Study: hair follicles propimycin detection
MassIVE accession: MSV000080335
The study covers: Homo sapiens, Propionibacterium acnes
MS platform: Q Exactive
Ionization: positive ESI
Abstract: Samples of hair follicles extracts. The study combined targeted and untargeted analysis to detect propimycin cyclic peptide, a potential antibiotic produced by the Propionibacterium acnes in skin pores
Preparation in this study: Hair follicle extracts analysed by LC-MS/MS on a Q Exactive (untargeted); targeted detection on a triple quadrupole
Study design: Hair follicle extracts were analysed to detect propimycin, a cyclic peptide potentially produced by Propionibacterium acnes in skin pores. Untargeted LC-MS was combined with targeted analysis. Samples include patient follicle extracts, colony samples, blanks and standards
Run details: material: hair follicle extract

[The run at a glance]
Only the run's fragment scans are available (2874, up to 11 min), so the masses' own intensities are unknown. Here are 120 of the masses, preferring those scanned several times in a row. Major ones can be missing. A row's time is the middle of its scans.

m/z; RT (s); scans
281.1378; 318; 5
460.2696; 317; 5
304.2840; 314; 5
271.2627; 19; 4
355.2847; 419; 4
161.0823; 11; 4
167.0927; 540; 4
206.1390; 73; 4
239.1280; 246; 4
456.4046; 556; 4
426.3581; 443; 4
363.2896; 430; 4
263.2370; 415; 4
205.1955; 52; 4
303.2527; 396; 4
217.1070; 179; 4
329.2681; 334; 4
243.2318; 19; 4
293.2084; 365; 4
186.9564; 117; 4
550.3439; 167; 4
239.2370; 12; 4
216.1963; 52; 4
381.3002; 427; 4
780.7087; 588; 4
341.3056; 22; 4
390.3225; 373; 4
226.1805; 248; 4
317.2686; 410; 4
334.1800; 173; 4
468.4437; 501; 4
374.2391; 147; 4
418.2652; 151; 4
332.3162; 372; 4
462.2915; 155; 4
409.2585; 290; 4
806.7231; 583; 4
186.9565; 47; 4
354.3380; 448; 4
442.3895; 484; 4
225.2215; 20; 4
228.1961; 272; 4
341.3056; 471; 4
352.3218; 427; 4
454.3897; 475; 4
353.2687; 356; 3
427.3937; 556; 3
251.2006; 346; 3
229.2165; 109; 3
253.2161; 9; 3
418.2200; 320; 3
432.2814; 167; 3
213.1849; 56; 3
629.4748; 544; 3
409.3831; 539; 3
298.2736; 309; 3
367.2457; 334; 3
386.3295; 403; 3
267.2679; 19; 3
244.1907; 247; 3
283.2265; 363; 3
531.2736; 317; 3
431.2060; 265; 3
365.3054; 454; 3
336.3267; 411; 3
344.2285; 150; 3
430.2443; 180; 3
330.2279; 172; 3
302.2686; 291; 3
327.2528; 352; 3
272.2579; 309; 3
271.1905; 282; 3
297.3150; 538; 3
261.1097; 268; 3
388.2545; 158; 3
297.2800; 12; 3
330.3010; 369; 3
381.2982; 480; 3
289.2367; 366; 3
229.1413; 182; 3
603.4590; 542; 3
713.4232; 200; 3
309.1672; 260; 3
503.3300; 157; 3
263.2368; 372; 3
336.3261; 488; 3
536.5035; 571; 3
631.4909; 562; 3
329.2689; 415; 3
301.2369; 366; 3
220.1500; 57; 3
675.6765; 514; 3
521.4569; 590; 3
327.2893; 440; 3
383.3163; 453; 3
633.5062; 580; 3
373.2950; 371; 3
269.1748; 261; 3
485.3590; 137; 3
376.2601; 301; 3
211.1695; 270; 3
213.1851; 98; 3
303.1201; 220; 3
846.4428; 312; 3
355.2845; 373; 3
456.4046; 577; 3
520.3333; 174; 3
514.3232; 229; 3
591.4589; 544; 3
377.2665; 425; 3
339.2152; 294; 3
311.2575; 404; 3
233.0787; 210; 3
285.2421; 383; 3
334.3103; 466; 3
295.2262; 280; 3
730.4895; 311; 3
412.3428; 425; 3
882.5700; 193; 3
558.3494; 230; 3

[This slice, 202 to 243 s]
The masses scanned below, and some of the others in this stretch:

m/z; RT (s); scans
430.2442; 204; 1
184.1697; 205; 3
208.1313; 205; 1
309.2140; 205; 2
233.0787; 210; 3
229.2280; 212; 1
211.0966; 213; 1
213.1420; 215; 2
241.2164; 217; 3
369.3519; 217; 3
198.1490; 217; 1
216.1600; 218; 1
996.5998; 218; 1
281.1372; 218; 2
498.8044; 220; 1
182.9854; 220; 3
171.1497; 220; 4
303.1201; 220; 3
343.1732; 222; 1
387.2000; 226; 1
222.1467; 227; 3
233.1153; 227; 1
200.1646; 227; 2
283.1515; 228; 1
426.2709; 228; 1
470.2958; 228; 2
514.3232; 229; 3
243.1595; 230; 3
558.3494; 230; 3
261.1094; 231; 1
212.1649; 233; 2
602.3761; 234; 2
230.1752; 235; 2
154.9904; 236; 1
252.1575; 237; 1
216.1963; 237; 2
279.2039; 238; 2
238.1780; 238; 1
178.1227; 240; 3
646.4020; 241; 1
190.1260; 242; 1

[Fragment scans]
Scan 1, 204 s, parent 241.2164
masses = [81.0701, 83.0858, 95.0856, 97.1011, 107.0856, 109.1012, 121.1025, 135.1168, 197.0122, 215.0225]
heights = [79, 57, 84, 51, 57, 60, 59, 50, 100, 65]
Fragment formulas: 109.1012 C8H13+, 95.0856 C7H11+, 81.0701 C6H9+. Composition C15H29O2+; not identified further. Estimated probability 1.00.

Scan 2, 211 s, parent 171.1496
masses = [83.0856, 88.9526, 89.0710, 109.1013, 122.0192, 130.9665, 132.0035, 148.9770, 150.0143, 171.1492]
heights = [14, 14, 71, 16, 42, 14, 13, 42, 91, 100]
Tentative composition C9H19N2O+. This spectrum alone may not be enough to confirm it. Some main peaks are unassigned, so the spectrum may be mixed.

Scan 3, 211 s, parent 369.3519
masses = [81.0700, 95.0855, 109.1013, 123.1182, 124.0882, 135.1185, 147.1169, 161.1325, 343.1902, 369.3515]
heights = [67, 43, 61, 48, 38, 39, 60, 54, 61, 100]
Low-mass fragments fit 161.1325 C12H17+, 147.1169 C11H15+, 109.1013 C8H13+, 95.0855 C7H11+, 81.0700 C6H9+. No confident formula. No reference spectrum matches.

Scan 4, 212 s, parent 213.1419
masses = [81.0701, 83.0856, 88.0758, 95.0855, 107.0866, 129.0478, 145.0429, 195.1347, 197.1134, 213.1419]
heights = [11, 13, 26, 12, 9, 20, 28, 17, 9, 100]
Low-mass fragments fit 95.0855 C7H11+, 83.0856 C6H11+, 81.0701 C6H9+. No confident formula. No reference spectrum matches.

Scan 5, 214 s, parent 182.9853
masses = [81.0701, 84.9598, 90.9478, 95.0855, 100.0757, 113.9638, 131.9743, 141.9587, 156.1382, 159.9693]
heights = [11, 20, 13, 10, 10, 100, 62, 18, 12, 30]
Reads as inorganic or metal-containing ion. Estimated probability 0.80.

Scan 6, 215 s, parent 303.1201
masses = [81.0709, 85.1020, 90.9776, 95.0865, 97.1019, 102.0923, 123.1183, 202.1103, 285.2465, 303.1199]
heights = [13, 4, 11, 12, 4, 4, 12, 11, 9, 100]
Tentative composition C15H20NaO5+. Another ion of the same compound would help confirm this.

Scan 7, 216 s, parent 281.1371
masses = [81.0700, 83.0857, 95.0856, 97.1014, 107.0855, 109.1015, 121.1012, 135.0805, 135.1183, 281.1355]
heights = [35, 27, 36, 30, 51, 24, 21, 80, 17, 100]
Low-mass fragments fit 107.0855 C8H11+, 97.1014 C7H13+, 95.0856 C7H11+, 83.0857 C6H11+, 81.0700 C6H9+. Ranked ion formulas (unconfirmed): C15H21O5+, score 0.13. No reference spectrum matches.

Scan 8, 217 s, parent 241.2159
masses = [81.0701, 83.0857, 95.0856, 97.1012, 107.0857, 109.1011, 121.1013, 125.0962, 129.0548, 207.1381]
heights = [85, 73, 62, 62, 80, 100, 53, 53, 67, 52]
Fragments: 109.1011 C8H13+, 107.0857 C8H11+, 97.1012 C7H13+, 95.0856 C7H11+, 83.0857 C6H11+, 81.0701 C6H9+. Ion C15H29O2+, likely [M+H]+ of C15H28O2; structure open. Estimated probability 0.83.

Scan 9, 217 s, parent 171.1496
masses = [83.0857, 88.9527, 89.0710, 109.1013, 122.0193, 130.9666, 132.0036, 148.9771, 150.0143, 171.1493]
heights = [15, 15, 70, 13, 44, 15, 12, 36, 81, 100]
Tentative composition C9H19N2O+. This spectrum alone may not be enough to confirm it. Some main peaks are unassigned, so the spectrum may be mixed.

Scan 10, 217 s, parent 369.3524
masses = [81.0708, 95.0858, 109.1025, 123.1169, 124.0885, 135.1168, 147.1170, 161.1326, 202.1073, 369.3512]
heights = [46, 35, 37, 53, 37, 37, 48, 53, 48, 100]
Low-mass fragments fit 161.1326 C12H17+, 147.1170 C11H15+, 95.0858 C7H11+, 81.0708 C6H9+. No confident formula. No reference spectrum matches.

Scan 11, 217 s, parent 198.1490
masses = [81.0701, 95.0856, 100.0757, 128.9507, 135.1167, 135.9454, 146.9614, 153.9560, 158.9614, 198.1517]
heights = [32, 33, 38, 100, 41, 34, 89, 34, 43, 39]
Peaks explained: 100.0757 C5H10NO+, 95.0856 C7H11+, 81.0701 C6H9+. Tentative composition C11H20NO2+. Some main peaks are unassigned, so the spectrum may be mixed.

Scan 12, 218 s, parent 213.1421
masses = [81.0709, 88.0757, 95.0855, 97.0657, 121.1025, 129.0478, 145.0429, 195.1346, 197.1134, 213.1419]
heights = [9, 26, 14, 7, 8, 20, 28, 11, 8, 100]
Low-mass fragments fit 95.0855 C7H11+. No confident formula. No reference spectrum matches.

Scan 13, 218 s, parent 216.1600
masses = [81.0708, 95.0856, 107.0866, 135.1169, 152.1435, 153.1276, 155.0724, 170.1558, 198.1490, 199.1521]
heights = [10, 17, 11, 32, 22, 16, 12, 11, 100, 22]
Mass differences fit H2O to 198.1490, CH2O2 to 170.1558, CH2O2 + H2O to 152.1435. Tentative composition C11H22NO3+. Another ion of the same compound would help confirm this. Estimated probability 0.78.

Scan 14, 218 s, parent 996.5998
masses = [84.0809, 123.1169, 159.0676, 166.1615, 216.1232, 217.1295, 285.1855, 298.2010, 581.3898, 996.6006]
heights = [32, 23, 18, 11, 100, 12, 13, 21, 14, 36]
Low-mass fragments fit 84.0809 C5H10N+. Commonly read as 84.0809 (lysine or pipecolate immonium), though other structures fit. No confident formula. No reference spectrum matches.

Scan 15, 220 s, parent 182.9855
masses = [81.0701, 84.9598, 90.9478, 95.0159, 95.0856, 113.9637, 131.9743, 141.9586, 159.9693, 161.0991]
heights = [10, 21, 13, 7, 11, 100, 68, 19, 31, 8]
Reads as inorganic or metal-containing ion. Estimated probability 0.80.

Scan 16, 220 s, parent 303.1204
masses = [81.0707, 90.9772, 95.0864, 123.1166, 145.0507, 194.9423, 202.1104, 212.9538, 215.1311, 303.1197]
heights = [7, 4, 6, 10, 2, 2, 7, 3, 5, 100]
Low-mass fragments fit 95.0864 C7H11+, 81.0707 C6H9+. No confident formula. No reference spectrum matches.

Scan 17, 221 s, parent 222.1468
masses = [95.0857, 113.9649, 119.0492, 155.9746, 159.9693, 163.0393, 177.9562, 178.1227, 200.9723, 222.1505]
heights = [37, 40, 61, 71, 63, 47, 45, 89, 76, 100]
Composition C11H21NNaO2+; not identified further. Another ion of the same compound would help confirm this.

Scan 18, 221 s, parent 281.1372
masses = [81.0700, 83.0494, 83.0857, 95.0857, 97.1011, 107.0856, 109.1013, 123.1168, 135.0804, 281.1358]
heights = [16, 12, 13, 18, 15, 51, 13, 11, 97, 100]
Mass differences fit C6H10O4 to 135.0804. Low-mass fragments fit 107.0856 C8H11+, 97.1011 C7H13+, 95.0857 C7H11+, 83.0857 C6H11+, 81.0700 C6H9+. Ranked ion formulas (unconfirmed): C15H21O5+, score 0.10. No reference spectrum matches.

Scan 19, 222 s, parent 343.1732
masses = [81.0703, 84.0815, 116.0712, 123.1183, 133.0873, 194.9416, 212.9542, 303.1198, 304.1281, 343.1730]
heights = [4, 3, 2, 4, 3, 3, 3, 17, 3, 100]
Low-mass fragments fit 116.0712 C5H10NO2+, 84.0815 C5H10N+, 81.0703 C6H9+. Commonly read as 84.0815 (lysine or pipecolate immonium), though other structures fit. No confident formula. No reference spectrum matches.

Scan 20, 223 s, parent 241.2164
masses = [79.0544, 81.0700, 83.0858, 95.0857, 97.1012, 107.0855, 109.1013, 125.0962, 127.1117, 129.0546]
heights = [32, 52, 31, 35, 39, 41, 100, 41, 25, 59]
Assigned ions: 109.1013 C8H13+, 81.0700 C6H9+. Ion C15H29O2+, likely [M+H]+ of C15H28O2; structure open. Estimated probability 0.84.

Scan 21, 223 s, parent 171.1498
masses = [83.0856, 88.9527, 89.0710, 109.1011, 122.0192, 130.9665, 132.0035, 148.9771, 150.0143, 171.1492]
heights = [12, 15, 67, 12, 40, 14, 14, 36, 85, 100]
Tentative composition C9H19N2O+. This spectrum alone may not be enough to confirm it. Some main peaks are unassigned, so the spectrum may be mixed.

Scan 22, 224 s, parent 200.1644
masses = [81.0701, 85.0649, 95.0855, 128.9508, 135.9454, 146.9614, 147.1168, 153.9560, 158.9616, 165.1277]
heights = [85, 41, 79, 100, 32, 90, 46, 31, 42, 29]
Mass differences fit H2O + NH3 to 165.1277. Assigned product ions: 95.0855 C7H11+, 81.0701 C6H9+. Composition C11H22NO2+; not identified further.

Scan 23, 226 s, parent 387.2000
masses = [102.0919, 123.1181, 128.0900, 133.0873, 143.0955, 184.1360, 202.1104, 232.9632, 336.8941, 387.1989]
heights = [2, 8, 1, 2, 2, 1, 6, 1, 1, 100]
Tentative composition C17H32NaO8+. Another ion of the same compound would help confirm this.

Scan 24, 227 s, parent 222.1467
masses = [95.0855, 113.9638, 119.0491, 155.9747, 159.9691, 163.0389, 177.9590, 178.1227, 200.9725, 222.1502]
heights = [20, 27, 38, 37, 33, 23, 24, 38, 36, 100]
Low-mass fragments fit 95.0855 C7H11+. No confident formula. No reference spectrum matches.

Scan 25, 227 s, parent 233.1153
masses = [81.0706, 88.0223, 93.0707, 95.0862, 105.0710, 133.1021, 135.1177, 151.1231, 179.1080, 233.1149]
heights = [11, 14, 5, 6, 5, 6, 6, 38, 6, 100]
Low-mass fragments fit 151.1231 C9H15N2+, 133.1021 C10H13+, 95.0862 C7H11+, 93.0707 C7H9+, 81.0706 C6H9+. No confident formula. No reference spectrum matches.

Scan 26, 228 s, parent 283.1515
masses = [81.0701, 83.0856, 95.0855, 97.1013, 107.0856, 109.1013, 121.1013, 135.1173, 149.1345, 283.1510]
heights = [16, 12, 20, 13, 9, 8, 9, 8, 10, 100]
Low-mass fragments fit 107.0856 C8H11+, 97.1013 C7H13+, 95.0855 C7H11+, 83.0856 C6H11+, 81.0701 C6H9+. No confident formula. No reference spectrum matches.

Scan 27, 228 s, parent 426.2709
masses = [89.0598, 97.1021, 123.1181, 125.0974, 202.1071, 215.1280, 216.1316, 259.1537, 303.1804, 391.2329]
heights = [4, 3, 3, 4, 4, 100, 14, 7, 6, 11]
Mass differences fit H2O + NH3 to 391.2329. Assigned product ions: 391.2329 C19H35O8+, 215.1280 C11H19O4+, 202.1071 C9H16NO4+, 89.0598 C4H9O2+. Ion C19H40NO9+, likely [M+NH4]+ of C19H36O9; structure open. Estimated probability 0.87.
Possible structures for C19H36O9 [M+NH4]+ (probability):
  O=C(O)CCCCCCCC(=O)OCCOCCOCCOCCOCCO (in silico), p=0.16
  not listed, p=0.84

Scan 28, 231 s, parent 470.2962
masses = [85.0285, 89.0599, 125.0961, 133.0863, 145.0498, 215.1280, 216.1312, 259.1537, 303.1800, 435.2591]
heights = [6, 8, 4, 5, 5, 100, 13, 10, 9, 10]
Assigned product ions: 435.2591 C21H39O9+, 215.1280 C11H19O4+, 89.0599 C4H9O2+, 85.0285 C4H5O2+. Ion C21H44NO10+, likely [M+NH4]+ of C21H40O10; structure open. Estimated probability 0.96.
Possible structures for C21H40O10 [M+NH4]+ (probability):
  O=C(O)CCCCCCCC(=O)OCCOCCOCCOCCOCCOCCO (in silico), p=0.21
  not listed, p=0.79

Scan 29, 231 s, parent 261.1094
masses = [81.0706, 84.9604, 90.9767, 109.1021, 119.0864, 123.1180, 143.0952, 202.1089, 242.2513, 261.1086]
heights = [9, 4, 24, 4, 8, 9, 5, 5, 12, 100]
Reads as inorganic or metal-containing ion. This scan alone may not settle the call. Estimated probability 0.69.

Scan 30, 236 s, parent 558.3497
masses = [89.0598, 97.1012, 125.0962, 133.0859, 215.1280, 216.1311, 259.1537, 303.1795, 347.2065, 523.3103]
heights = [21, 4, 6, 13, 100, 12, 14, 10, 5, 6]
Fragments: 259.1537 C13H23O5+, 215.1280 C11H19O4+, 89.0598 C4H9O2+. Ion C25H52NO12+, likely [M+NH4]+ of C25H48O12; structure open. Estimated probability 0.99.
Possible structures for C25H48O12 [M+NH4]+ (probability):
  O=C(O)CCCCCCCC(=O)OCCOCCOCCOCCOCCOCCOCCOCCO (in silico), p=0.13
  O=C(CCCCCCCC(=O)OCCOCCOCCOCCO)OCCOCCOCCOCCO (in silico), p=0.09
  not listed, p=0.78

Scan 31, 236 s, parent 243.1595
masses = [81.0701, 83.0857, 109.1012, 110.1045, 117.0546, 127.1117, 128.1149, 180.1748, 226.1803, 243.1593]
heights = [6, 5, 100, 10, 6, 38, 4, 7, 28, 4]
Assigned product ions: 127.1117 C8H15O+, 117.0546 C5H9O3+, 109.1012 C8H13+, 83.0857 C6H11+, 81.0701 C6H9+. Ion C13H23O4+, likely [M+H]+ of C13H22O4; structure open. Estimated probability 0.81.

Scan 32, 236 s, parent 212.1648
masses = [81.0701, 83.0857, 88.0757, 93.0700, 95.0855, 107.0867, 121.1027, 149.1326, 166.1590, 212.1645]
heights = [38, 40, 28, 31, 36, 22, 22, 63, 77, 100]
Fragments: 166.1590 C11H20N+, 95.0855 C7H11+, 93.0700 C7H9+, 88.0757 C4H10NO+, 83.0857 C6H11+, 81.0701 C6H9+. Composition C12H22NO2+; not identified further. Estimated probability 1.00.

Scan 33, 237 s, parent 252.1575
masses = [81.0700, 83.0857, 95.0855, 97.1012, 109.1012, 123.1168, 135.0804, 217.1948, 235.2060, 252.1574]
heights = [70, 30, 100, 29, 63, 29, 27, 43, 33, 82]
Ion C12H23NNaO3+, likely [M+Na]+ of C12H23NO3; structure open. Another ion of the same compound would help confirm this. Estimated probability 0.91.

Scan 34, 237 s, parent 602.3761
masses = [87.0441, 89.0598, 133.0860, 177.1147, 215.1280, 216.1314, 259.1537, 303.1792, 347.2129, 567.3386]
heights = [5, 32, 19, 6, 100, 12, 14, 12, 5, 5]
Assigned product ions: 259.1537 C13H23O5+, 215.1280 C11H19O4+, 133.0860 C6H13O3+, 89.0598 C4H9O2+. Ion C27H56NO13+, likely [M+NH4]+ of C27H52O13; structure open. Estimated probability 0.97.
Possible structures for C27H52O13 [M+NH4]+ (probability):
  O=C(O)CCCCCCCC(=O)OCCOCCOCCOCCOCCOCCOCCOCCOCCO (in silico), p=0.15
  O=C(CCCCCCCC(=O)OCCOCCOCCOCCOCCO)OCCOCCOCCOCCO (in silico), p=0.07
  not listed, p=0.78

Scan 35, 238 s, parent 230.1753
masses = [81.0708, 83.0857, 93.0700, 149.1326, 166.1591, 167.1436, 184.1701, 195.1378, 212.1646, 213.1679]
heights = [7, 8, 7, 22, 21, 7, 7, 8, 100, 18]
Comes out with scan 33, and the two masses fit one molecule, C12H23NO3, as [M+Na]+ there and [M+H]+ here. So this ion is probably C12H24NO3+.
Possible structures for C12H23NO3 [M+H]+ (probability):
  12-amino-12-oxododecanoic acid, NC(=O)CCCCCCCCCCC(=O)O (in silico), p=0.21
  not listed, p=0.79

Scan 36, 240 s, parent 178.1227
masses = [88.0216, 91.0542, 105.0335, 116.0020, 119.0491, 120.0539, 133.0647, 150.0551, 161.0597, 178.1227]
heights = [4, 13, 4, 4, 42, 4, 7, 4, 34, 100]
Assigned ions: 133.0647 C9H9O+, 119.0491 C8H7O+, 105.0335 C7H5O+, 91.0542 C7H7+. Composition C11H16NO+; not identified further. Estimated probability 1.00.

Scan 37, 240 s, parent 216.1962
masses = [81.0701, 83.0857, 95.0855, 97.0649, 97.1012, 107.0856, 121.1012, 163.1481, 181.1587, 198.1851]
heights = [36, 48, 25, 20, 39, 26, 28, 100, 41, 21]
Composition C12H26NO2+; not identified further. Estimated probability 1.00.

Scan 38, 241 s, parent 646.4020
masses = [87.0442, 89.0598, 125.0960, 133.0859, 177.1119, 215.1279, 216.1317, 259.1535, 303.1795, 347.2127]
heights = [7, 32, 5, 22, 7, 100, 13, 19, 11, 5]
Fragment formulas: 215.1279 C11H19O4+, 133.0859 C6H13O3+, 89.0598 C4H9O2+. Ion C29H60NO14+, likely [M+NH4]+ of C29H56O14; structure open. Estimated probability 0.98.
Possible structures for C29H56O14 [M+NH4]+ (probability):
  O=C(O)CCCCCCCC(=O)OCCOCCOCCOCCOCCOCCOCCOCCOCCOCCO (in silico), p=0.16
  not listed, p=0.84

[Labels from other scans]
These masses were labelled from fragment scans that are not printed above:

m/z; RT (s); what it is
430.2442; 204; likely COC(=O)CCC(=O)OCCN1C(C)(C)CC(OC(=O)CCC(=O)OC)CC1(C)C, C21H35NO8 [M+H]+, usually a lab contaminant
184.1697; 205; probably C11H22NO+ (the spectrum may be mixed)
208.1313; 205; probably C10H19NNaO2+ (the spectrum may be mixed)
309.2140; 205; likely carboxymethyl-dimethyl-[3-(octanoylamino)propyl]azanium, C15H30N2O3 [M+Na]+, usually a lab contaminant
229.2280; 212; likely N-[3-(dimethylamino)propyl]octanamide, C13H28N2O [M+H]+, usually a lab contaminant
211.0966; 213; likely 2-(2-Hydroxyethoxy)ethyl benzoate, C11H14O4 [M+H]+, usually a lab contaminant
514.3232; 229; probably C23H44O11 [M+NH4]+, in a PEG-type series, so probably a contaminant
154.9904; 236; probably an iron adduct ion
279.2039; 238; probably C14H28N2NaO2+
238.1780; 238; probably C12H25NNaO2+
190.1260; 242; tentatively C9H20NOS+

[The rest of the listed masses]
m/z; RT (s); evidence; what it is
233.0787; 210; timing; probably [M+Na]+ of the molecule that gives 211.0966 (likely 2-(2-Hydroxyethoxy)ethyl benzoate), usually a lab contaminant
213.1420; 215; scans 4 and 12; no label
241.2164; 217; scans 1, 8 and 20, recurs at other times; probably C15H28O2 [M+H]+ (perhaps background, or a peak's tail)
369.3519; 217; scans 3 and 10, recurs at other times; no label (perhaps background, or a peak's tail)
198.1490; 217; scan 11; tentatively C11H20NO2+ (the spectrum may be mixed)
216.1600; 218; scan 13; tentatively C11H22NO3+
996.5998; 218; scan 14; no label
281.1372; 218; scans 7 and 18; no label
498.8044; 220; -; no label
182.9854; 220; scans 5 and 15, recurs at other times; probably an inorganic or metal-containing ion (perhaps background, or a peak's tail)
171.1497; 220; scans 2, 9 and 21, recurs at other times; tentatively C9H19N2O+ (the spectrum may be mixed) (perhaps background, or a peak's tail)
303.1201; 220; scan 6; tentatively C15H20NaO5+
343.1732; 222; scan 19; no label
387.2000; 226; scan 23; tentatively C17H32NaO8+
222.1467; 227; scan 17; probably C11H21NNaO2+
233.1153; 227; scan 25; no label
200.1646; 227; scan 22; probably C11H22NO2+
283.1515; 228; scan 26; no label
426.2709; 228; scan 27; probably C19H36O9 [M+NH4]+, in a PEG-type series, so probably a contaminant
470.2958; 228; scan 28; probably C21H40O10 [M+NH4]+, in a PEG-type series, so probably a contaminant
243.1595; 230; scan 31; probably C13H22O4 [M+H]+
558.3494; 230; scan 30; probably C25H48O12 [M+NH4]+, in a PEG-type series, so probably a contaminant
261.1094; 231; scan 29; probably an inorganic or metal-containing ion
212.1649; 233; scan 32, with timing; probably [M+H-H2O]+ of the molecule that gives 230.1752 (C12H23NO3)
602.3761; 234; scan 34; probably C27H52O13 [M+NH4]+, in a PEG-type series, so probably a contaminant
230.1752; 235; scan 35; probably C12H23NO3 [M+H]+
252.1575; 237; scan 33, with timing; probably [M+Na]+ of the molecule that gives 230.1752 (C12H23NO3)
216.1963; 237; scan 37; C12H26NO2+
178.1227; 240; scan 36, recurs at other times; C11H16NO+ (perhaps background, or a peak's tail)
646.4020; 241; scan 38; probably C29H56O14 [M+NH4]+, in a PEG-type series, so probably a contaminant

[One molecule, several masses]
- At 213 s, 2 masses probably come from one molecule, likely 2-(2-Hydroxyethoxy)ethyl benzoate (C11H14O4), usually a lab contaminant: 211.0966 [M+H]+ and 233.0787 [M+Na]+.
- At 235 s, 3 masses probably come from one molecule, C12H23NO3: 230.1752 [M+H]+, 252.1575 [M+Na]+ and 212.1649 [M+H-H2O]+.